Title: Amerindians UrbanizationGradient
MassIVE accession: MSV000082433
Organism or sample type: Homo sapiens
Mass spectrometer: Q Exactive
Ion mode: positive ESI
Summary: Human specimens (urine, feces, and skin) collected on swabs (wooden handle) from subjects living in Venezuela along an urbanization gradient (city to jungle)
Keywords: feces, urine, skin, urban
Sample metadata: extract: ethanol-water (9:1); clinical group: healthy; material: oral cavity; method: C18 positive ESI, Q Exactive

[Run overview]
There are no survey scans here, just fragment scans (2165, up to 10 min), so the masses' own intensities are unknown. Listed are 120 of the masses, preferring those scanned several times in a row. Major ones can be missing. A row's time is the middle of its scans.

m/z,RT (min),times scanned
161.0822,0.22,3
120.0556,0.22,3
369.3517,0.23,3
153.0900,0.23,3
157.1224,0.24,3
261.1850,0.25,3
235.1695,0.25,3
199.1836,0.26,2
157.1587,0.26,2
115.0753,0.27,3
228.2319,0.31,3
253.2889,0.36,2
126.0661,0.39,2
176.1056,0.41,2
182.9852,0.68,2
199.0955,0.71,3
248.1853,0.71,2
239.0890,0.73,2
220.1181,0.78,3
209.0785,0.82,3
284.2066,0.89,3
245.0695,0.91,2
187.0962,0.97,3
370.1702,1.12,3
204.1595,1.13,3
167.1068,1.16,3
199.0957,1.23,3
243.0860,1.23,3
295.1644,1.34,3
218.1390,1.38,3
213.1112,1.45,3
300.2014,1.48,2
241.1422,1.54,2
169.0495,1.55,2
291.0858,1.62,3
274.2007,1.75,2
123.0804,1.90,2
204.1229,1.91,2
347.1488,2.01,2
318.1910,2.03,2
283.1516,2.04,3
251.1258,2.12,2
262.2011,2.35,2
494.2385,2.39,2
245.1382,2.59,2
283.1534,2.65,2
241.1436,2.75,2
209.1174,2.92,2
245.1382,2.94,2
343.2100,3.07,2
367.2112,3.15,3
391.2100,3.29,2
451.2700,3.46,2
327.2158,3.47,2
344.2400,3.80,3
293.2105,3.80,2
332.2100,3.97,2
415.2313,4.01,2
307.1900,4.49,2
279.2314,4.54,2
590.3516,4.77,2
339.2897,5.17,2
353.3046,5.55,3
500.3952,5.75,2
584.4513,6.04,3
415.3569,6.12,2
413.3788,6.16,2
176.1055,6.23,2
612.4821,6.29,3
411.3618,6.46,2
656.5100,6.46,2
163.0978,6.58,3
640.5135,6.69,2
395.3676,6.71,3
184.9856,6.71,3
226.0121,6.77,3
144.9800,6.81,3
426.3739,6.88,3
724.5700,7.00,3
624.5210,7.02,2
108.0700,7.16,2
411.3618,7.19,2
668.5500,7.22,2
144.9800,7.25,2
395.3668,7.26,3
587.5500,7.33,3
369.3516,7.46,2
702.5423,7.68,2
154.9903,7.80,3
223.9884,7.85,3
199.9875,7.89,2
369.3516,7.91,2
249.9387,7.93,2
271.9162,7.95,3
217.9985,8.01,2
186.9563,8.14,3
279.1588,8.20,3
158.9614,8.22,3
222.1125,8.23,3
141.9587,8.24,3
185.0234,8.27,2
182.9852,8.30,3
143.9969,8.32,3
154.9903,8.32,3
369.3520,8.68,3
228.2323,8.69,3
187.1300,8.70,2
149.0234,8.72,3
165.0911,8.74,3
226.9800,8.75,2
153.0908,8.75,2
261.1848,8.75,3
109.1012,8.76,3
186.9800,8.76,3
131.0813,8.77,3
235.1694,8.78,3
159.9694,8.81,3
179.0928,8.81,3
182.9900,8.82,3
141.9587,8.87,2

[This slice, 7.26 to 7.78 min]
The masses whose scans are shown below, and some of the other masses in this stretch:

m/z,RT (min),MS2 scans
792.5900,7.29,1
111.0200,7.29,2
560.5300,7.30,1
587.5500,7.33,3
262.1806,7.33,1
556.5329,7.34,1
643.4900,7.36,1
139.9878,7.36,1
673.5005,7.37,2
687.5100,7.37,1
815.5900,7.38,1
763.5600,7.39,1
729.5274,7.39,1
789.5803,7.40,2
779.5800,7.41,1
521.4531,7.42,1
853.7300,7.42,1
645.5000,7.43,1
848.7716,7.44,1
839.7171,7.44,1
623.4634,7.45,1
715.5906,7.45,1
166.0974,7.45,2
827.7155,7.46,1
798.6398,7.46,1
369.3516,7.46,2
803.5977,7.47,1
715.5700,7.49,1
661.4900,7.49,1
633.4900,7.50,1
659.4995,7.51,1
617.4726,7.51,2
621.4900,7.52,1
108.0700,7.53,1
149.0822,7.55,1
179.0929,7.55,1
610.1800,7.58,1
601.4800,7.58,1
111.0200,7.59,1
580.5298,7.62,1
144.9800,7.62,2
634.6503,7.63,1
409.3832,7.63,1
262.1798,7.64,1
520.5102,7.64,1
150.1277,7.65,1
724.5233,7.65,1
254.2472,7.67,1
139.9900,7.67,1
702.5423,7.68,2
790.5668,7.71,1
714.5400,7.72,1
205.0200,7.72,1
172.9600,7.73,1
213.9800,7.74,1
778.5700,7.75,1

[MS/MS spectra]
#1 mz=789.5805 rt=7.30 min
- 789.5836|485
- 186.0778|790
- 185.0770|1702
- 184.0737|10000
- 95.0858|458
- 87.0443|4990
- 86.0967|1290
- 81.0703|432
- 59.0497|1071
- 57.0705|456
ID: By mass alone: 87.0443 C4H7O2+, 86.0967 C5H12N+, 59.0497 C3H7O+. No formula scored well. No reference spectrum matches.

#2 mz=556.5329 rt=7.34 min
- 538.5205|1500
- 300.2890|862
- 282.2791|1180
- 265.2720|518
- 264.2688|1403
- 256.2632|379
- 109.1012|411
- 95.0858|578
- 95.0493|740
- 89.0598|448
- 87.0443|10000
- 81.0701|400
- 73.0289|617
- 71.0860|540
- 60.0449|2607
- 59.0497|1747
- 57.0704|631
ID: By mass alone: 95.0858 C7H11+, 95.0493 C6H7O+, 87.0443 C4H7O2+, 73.0289 C3H5O2+, 71.0860 C5H11+, 60.0449 C2H6NO+, 59.0497 C3H7O+, 57.0704 C4H9+. No formula scored well. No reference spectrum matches.

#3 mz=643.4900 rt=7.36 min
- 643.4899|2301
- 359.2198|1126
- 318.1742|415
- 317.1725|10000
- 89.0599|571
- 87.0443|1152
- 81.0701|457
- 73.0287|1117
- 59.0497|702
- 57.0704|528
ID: By mass alone: 89.0599 C4H9O2+, 87.0443 C4H7O2+, 73.0287 C3H5O2+, 59.0497 C3H7O+, 57.0704 C4H9+. No formula scored well. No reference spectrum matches.

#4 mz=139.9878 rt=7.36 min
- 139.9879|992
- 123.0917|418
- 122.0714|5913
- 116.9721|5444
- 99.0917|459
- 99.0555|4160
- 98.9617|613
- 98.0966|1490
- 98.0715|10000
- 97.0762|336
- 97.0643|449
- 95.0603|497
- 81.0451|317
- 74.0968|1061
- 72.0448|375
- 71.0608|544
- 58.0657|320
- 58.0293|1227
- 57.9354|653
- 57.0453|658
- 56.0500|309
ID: Likely inorganic or metal-containing ion. This scan alone may not settle the call.

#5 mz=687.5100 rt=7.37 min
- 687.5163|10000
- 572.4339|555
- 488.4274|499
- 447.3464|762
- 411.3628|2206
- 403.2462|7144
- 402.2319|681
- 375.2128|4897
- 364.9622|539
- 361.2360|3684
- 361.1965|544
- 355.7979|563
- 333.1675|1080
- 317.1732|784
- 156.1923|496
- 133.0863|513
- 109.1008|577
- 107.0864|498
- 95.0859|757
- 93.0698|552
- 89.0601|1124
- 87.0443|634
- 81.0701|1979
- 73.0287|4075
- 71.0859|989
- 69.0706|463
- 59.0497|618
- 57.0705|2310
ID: By mass alone: 109.1008 C8H13+, 95.0859 C7H11+, 93.0698 C7H9+, 89.0601 C4H9O2+, 87.0443 C4H7O2+, 81.0701 C6H9+, 73.0287 C3H5O2+, 71.0859 C5H11+, 69.0706 C5H9+, 59.0497 C3H7O+, 57.0705 C4H9+. No formula scored well. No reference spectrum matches.

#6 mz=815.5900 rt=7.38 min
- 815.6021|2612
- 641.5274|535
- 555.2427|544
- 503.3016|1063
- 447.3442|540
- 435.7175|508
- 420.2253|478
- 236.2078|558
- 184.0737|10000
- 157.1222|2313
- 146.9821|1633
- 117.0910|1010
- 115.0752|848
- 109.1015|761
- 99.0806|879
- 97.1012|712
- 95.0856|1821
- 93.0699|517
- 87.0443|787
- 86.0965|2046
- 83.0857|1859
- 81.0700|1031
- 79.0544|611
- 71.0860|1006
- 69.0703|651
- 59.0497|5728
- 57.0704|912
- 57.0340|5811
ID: By mass alone: 117.0910 C6H13O2+, 109.1015 C8H13+, 99.0806 C6H11O+, 97.1012 C7H13+, 95.0856 C7H11+, 93.0699 C7H9+, 87.0443 C4H7O2+, 86.0965 C5H12N+, 83.0857 C6H11+, 81.0700 C6H9+, 79.0544 C6H7+, 71.0860 C5H11+, 69.0703 C5H9+, 59.0497 C3H7O+, 57.0704 C4H9+, 57.0340 C3H5O+. No formula scored well. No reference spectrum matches.

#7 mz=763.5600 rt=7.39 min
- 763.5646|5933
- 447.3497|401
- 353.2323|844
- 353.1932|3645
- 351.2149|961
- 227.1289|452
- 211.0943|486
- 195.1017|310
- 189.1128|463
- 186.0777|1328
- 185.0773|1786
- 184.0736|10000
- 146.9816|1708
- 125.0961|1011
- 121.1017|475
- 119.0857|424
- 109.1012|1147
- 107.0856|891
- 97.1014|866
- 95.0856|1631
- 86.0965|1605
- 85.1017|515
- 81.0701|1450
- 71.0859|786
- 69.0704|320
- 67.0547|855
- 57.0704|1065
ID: Tentative composition C40H80N2O9P+.
Fragment ions: 763.5646 precursor; 353.2323 C20H33O5+; 227.1289 C12H19O4+; 189.1128 C9H17O4+; 184.0736 C5H15NO4P+; 119.0857 C9H11+; 109.1012 C8H13+; 107.0856 C8H11+; 97.1014 C7H13+; 95.0856 C7H11+; 86.0965 C5H12N+; 85.1017 C6H13+; 81.0701 C6H9+; 71.0859 C5H11+; 67.0547 C5H7+; 57.0704 C4H9+

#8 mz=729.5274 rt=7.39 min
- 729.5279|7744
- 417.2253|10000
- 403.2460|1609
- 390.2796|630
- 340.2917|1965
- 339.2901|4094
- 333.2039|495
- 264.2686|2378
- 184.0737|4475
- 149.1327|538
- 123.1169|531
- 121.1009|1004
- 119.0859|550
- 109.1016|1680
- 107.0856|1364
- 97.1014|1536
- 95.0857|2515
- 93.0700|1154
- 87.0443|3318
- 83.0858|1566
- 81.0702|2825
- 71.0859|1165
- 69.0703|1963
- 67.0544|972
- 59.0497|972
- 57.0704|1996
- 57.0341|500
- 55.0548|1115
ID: By mass alone: 149.1327 C11H17+, 123.1169 C9H15+, 119.0859 C9H11+, 109.1016 C8H13+, 107.0856 C8H11+, 97.1014 C7H13+, 95.0857 C7H11+, 93.0700 C7H9+, 87.0443 C4H7O2+, 83.0858 C6H11+, 81.0702 C6H9+, 71.0859 C5H11+, 69.0703 C5H9+, 67.0544 C5H7+, 59.0497 C3H7O+, 57.0704 C4H9+, 55.0548 C4H7+. No formula scored well. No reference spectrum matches.

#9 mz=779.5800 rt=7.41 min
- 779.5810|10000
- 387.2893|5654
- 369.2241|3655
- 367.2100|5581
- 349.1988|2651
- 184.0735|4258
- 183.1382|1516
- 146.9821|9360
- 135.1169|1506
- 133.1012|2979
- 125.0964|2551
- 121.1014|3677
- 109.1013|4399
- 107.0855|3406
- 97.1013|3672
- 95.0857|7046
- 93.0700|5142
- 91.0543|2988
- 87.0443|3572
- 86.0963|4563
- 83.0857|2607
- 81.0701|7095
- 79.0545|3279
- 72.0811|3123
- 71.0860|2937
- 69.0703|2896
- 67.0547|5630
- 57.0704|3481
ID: By mass alone: 135.1169 C10H15+, 109.1013 C8H13+, 107.0855 C8H11+, 97.1013 C7H13+, 95.0857 C7H11+, 93.0700 C7H9+, 91.0543 C7H7+, 87.0443 C4H7O2+, 86.0963 C5H12N+, 83.0857 C6H11+, 81.0701 C6H9+, 79.0545 C6H7+, 72.0811 C4H10N+, 71.0860 C5H11+, 69.0703 C5H9+, 67.0547 C5H7+, 57.0704 C4H9+. No formula scored well. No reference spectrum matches.

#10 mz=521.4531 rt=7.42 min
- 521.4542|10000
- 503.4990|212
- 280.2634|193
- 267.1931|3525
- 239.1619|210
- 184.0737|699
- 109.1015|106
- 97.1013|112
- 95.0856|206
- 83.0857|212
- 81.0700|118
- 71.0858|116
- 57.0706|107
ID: By mass alone: 95.0856 C7H11+, 83.0857 C6H11+. No formula scored well. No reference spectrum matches.

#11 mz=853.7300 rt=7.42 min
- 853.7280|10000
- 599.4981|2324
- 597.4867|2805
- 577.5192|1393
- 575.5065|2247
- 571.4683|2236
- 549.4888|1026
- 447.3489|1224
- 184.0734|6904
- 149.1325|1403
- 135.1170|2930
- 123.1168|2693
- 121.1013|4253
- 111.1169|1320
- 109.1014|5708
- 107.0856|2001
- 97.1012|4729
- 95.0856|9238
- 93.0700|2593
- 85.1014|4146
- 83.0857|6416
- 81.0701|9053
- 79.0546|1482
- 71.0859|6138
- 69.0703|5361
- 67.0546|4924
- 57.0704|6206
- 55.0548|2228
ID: By mass alone: 149.1325 C11H17+, 135.1170 C10H15+, 123.1168 C9H15+, 111.1169 C8H15+, 109.1014 C8H13+, 107.0856 C8H11+, 97.1012 C7H13+, 95.0856 C7H11+, 93.0700 C7H9+, 85.1014 C6H13+, 83.0857 C6H11+, 81.0701 C6H9+, 79.0546 C6H7+, 71.0859 C5H11+, 69.0703 C5H9+, 67.0546 C5H7+, 57.0704 C4H9+, 55.0548 C4H7+. No formula scored well. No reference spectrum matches.

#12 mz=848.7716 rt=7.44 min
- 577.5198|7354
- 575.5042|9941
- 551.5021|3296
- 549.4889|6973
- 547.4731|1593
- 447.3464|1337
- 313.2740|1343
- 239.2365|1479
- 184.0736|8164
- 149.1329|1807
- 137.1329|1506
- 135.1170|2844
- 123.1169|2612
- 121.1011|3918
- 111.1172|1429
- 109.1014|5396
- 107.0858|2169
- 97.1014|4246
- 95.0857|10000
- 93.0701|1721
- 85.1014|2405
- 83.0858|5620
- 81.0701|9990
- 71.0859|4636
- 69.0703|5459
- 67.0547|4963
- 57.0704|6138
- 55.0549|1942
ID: Precursor ion composition C53H102NO6+; no structure assigned.
Fragment ions: 577.5198 C37H69O4+; 575.5042 C37H67O4+; 551.5021 C35H67O4+; 549.4889 C35H65O4+; 547.4731 C35H63O4+; 447.3464 C28H47O4+; 313.2740 C19H37O3+; 239.2365 C16H31O+; 149.1329 C11H17+; 137.1329 C10H17+; 135.1170 C10H15+; 123.1169 C9H15+; 111.1172 C8H15+; 109.1014 C8H13+; 107.0858 C8H11+; 97.1014 C7H13+; 95.0857 C7H11+; 93.0701 C7H9+; 85.1014 C6H13+; 83.0858 C6H11+; 81.0701 C6H9+; 71.0859 C5H11+; 69.0703 C5H9+; 67.0547 C5H7+; 57.0704 C4H9+; 55.0549 C4H7+

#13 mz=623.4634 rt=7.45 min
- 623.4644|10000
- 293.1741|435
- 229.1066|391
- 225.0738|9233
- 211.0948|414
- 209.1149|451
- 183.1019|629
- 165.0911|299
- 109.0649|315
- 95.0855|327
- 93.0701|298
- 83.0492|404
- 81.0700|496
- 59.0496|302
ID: Tentative composition C38H64NaO5+. Another ion of the same compound would help confirm this.
Fragment ions: 623.4644 precursor; 293.1741 C17H25O4+; 229.1066 C11H17O5+; 225.0738 C9H14NaO5+; 211.0948 C9H16NaO4+; 209.1149 C10H18NaO3+; 183.1019 C10H15O3+; 83.0492 C5H7O+; 81.0700 C6H9+

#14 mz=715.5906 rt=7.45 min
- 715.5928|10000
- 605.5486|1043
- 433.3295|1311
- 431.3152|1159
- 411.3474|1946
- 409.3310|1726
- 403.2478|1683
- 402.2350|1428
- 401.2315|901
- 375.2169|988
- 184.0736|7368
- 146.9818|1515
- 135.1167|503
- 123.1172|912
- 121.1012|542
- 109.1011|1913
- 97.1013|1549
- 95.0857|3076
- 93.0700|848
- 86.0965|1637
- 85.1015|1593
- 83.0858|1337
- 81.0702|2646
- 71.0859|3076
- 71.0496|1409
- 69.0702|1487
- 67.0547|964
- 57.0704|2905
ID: By mass alone: 135.1167 C10H15+, 123.1172 C9H15+, 109.1011 C8H13+, 97.1013 C7H13+, 95.0857 C7H11+, 93.0700 C7H9+, 86.0965 C5H12N+, 85.1015 C6H13+, 83.0858 C6H11+, 81.0702 C6H9+, 71.0859 C5H11+, 71.0496 C4H7O+, 69.0702 C5H9+, 67.0547 C5H7+, 57.0704 C4H9+. No formula scored well. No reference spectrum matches.

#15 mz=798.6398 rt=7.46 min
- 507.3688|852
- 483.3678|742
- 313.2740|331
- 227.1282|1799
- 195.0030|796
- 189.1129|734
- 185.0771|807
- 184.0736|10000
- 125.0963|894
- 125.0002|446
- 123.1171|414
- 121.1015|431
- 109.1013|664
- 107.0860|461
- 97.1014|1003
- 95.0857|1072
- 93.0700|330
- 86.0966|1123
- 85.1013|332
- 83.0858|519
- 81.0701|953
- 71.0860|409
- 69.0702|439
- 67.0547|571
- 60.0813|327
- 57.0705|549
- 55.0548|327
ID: Lipid: PC O-38:3 (C46H88NO7P, [M+H]+).
Fragment ions: 227.1282 C12H19O4+; 189.1129 C9H17O4+; 184.0736 C5H15NO4P+; 125.0002 C2H6O4P+; 123.1171 C9H15+; 109.1013 C8H13+; 107.0860 C8H11+; 97.1014 C7H13+; 95.0857 C7H11+; 86.0966 C5H12N+; 83.0858 C6H11+; 81.0701 C6H9+; 71.0860 C5H11+; 69.0702 C5H9+; 67.0547 C5H7+; 57.0705 C4H9+

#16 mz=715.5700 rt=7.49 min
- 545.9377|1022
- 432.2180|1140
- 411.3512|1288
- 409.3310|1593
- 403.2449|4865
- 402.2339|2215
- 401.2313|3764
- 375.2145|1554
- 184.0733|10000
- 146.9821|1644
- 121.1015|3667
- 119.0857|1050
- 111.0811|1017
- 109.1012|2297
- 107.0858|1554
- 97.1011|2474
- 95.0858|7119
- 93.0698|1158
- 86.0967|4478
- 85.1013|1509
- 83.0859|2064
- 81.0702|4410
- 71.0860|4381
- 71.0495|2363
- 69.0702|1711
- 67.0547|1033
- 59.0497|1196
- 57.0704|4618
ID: By mass alone: 119.0857 C9H11+, 111.0811 C7H11O+, 109.1012 C8H13+, 107.0858 C8H11+, 97.1011 C7H13+, 95.0858 C7H11+, 93.0698 C7H9+, 86.0967 C5H12N+, 85.1013 C6H13+, 83.0859 C6H11+, 81.0702 C6H9+, 71.0860 C5H11+, 71.0495 C4H7O+, 69.0702 C5H9+, 67.0547 C5H7+, 59.0497 C3H7O+, 57.0704 C4H9+. No formula scored well. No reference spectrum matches.

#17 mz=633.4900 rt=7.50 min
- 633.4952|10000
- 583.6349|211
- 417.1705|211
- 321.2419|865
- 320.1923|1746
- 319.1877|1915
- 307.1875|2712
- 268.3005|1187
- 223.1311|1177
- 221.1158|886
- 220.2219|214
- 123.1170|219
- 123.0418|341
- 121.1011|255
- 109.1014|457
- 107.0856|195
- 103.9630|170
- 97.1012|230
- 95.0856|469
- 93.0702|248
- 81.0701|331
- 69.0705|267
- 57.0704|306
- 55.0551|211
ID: By mass alone: 123.1170 C9H15+, 109.1014 C8H13+, 107.0856 C8H11+, 97.1012 C7H13+, 95.0856 C7H11+, 93.0702 C7H9+, 81.0701 C6H9+, 69.0705 C5H9+, 57.0704 C4H9+. No formula scored well. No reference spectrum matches.

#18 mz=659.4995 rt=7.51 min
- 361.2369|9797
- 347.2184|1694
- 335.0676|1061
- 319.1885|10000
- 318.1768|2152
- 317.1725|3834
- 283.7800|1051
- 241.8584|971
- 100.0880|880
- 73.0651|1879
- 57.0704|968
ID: By mass alone: 73.0651 C4H9O+, 57.0704 C4H9+. No formula scored well. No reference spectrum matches.

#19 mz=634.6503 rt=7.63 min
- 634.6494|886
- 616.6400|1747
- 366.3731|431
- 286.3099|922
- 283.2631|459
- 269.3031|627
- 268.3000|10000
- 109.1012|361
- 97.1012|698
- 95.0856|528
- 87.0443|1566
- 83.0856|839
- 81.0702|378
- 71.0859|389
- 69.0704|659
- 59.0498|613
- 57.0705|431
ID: Composition C42H84NO2+; not identified further.
Fragment ions: 634.6494 precursor; 616.6400 C42H82NO+ (H2O lost); 366.3731 C24H48NO+; 286.3099 C18H40NO+; 283.2631 C18H35O2+; 268.3000 C18H38N+; 97.1012 C7H13+; 95.0856 C7H11+; 87.0443 C4H7O2+; 83.0856 C6H11+; 69.0704 C5H9+; 59.0498 C3H7O+; 57.0705 C4H9+

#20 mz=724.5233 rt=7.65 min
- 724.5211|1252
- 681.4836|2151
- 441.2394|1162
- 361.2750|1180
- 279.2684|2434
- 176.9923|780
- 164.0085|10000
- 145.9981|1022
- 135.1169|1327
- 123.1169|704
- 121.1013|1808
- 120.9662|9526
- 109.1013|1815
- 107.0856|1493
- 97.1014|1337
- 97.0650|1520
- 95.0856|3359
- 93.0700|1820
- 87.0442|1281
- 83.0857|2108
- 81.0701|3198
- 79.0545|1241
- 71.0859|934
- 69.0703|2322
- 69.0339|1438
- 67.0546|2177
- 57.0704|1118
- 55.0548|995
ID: Ion C39H76NNaO7P+, likely [M+Na]+ of C39H76NO7P; structure open. Likely class: Glycerophospholipids.
Fragment ions: 724.5211 precursor; 681.4836 C37H71NaO7P+ (C2H5N lost); 441.2394 C21H39NaO6P+; 361.2750 C23H37O3+; 279.2684 C19H35O+; 176.9923 C3H7NaO5P+; 164.0085 C2H8NNaO4P+; 145.9981 C2H6NNaO3P+; 135.1169 C10H15+; 123.1169 C9H15+; 109.1013 C8H13+; 107.0856 C8H11+; 97.1014 C7H13+; 97.0650 C6H9O+; 95.0856 C7H11+; 93.0700 C7H9+; 87.0442 C4H7O2+; 83.0857 C6H11+; 81.0701 C6H9+; 79.0545 C6H7+; 71.0859 C5H11+; 69.0703 C5H9+; 69.0339 C4H5O+; 67.0546 C5H7+; 57.0704 C4H9+; 55.0548 C4H7+

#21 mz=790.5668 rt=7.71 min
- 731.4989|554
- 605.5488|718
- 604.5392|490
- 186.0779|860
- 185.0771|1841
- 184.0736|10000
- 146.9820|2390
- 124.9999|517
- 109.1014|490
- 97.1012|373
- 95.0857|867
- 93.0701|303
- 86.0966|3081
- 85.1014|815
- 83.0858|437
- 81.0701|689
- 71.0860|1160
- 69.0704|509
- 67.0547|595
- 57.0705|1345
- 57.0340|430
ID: Tentative composition C44H82NNaO7P+. Likely class: Glycerophospholipids.
Fragment ions: 731.4989 C41H73NaO7P+ (C3H9N lost); 146.9820 C2H5NaO4P+; 109.1014 C8H13+; 95.0857 C7H11+; 86.0966 C5H12N+; 85.1014 C6H13+; 83.0858 C6H11+; 81.0701 C6H9+; 71.0860 C5H11+; 69.0704 C5H9+; 67.0547 C5H7+; 57.0705 C4H9+; 57.0340 C3H5O+

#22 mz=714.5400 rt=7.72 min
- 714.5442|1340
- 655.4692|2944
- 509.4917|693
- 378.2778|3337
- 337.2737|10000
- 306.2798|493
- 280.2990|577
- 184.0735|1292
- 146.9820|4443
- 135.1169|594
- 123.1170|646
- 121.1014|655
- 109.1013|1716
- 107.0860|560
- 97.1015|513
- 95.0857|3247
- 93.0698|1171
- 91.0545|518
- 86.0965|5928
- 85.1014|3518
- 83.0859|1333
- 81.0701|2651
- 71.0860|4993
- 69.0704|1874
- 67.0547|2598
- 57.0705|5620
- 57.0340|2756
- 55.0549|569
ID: Tentative composition C40H77NO7P+. This scan alone may not settle the call.
Fragment ions: 714.5442 precursor; 655.4692 C37H68O7P+ (C3H9N lost); 509.4917 C33H65O3+; 337.2737 C21H37O3+; 306.2798 C20H36NO+; 280.2990 C19H38N+; 184.0735 C5H15NO4P+; 135.1169 C10H15+; 123.1170 C9H15+; 109.1013 C8H13+; 107.0860 C8H11+; 97.1015 C7H13+; 95.0857 C7H11+; 93.0698 C7H9+; 91.0545 C7H7+; 86.0965 C5H12N+; 85.1014 C6H13+; 83.0859 C6H11+; 81.0701 C6H9+; 71.0860 C5H11+; 69.0704 C5H9+; 67.0547 C5H7+; 57.0705 C4H9+; 57.0340 C3H5O+; 55.0549 C4H7+

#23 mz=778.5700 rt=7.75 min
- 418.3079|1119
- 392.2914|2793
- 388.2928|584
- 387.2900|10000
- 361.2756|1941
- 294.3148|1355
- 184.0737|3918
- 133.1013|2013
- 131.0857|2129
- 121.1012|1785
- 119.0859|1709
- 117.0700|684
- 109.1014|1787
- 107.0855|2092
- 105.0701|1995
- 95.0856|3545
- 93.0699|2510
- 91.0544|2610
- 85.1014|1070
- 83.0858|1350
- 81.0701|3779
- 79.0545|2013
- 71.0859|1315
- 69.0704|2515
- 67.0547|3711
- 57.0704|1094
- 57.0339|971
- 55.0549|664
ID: Ion C45H81NO7P+, likely [M+H]+ of C45H80NO7P; structure open. Likely class: Glycerophospholipids.
Fragment ions: 418.3079 C22H45NO4P+; 392.2914 C20H43NO4P+; 387.2900 C25H39O3+; 361.2756 C23H37O3+; 294.3148 C20H40N+; 184.0737 C5H15NO4P+; 131.0857 C10H11+; 119.0859 C9H11+; 117.0700 C9H9+; 109.1014 C8H13+; 107.0855 C8H11+; 105.0701 C8H9+; 95.0856 C7H11+; 93.0699 C7H9+; 91.0544 C7H7+; 85.1014 C6H13+; 83.0858 C6H11+; 81.0701 C6H9+; 79.0545 C6H7+; 71.0859 C5H11+; 69.0704 C5H9+; 67.0547 C5H7+; 57.0704 C4H9+; 57.0339 C3H5O+; 55.0549 C4H7+

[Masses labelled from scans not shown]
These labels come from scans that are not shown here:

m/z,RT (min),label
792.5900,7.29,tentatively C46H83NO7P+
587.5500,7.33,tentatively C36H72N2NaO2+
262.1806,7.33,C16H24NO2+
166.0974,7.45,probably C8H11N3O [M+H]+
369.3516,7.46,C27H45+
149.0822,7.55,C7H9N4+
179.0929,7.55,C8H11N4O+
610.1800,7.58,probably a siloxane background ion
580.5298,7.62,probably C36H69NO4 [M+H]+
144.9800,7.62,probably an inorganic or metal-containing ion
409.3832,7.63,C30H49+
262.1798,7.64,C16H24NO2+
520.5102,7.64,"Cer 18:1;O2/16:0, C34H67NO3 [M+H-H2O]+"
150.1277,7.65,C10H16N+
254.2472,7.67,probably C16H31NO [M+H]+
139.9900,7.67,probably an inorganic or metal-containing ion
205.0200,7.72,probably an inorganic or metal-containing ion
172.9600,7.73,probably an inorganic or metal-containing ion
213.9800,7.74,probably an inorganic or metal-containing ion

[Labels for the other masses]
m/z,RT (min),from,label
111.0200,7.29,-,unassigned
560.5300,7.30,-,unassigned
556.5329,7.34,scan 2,unassigned
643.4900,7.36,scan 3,unassigned
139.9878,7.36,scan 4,probably an inorganic or metal-containing ion
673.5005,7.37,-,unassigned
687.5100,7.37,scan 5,unassigned
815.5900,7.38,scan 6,unassigned
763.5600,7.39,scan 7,tentatively C40H80N2O9P+
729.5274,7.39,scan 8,unassigned
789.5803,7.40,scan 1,unassigned
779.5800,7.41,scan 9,unassigned
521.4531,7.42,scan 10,unassigned
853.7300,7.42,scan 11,unassigned
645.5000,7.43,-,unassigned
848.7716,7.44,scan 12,C53H102NO6+
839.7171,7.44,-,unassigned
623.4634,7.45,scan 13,tentatively C38H64NaO5+
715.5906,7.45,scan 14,unassigned
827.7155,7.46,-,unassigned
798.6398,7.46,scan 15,"PC O-38:3, C46H88NO7P [M+H]+"
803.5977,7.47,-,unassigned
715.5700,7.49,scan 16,unassigned
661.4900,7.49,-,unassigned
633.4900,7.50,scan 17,unassigned
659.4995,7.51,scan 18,unassigned
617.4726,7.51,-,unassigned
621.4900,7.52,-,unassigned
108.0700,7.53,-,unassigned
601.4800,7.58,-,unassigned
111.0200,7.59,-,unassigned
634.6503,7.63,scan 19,C42H84NO2+
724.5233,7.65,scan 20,probably C39H76NO7P [M+Na]+
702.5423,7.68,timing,probably [M+H]+ of the molecule that gives 724.5233 (C39H76NO7P)
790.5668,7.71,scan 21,tentatively C44H82NNaO7P+
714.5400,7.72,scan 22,tentatively C40H77NO7P+
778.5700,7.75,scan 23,probably C45H80NO7P [M+H]+

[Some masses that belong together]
- At 7.65 min, 2 masses probably come from one molecule, C39H76NO7P: 724.5233 [M+Na]+ and 702.5423 [M+H]+.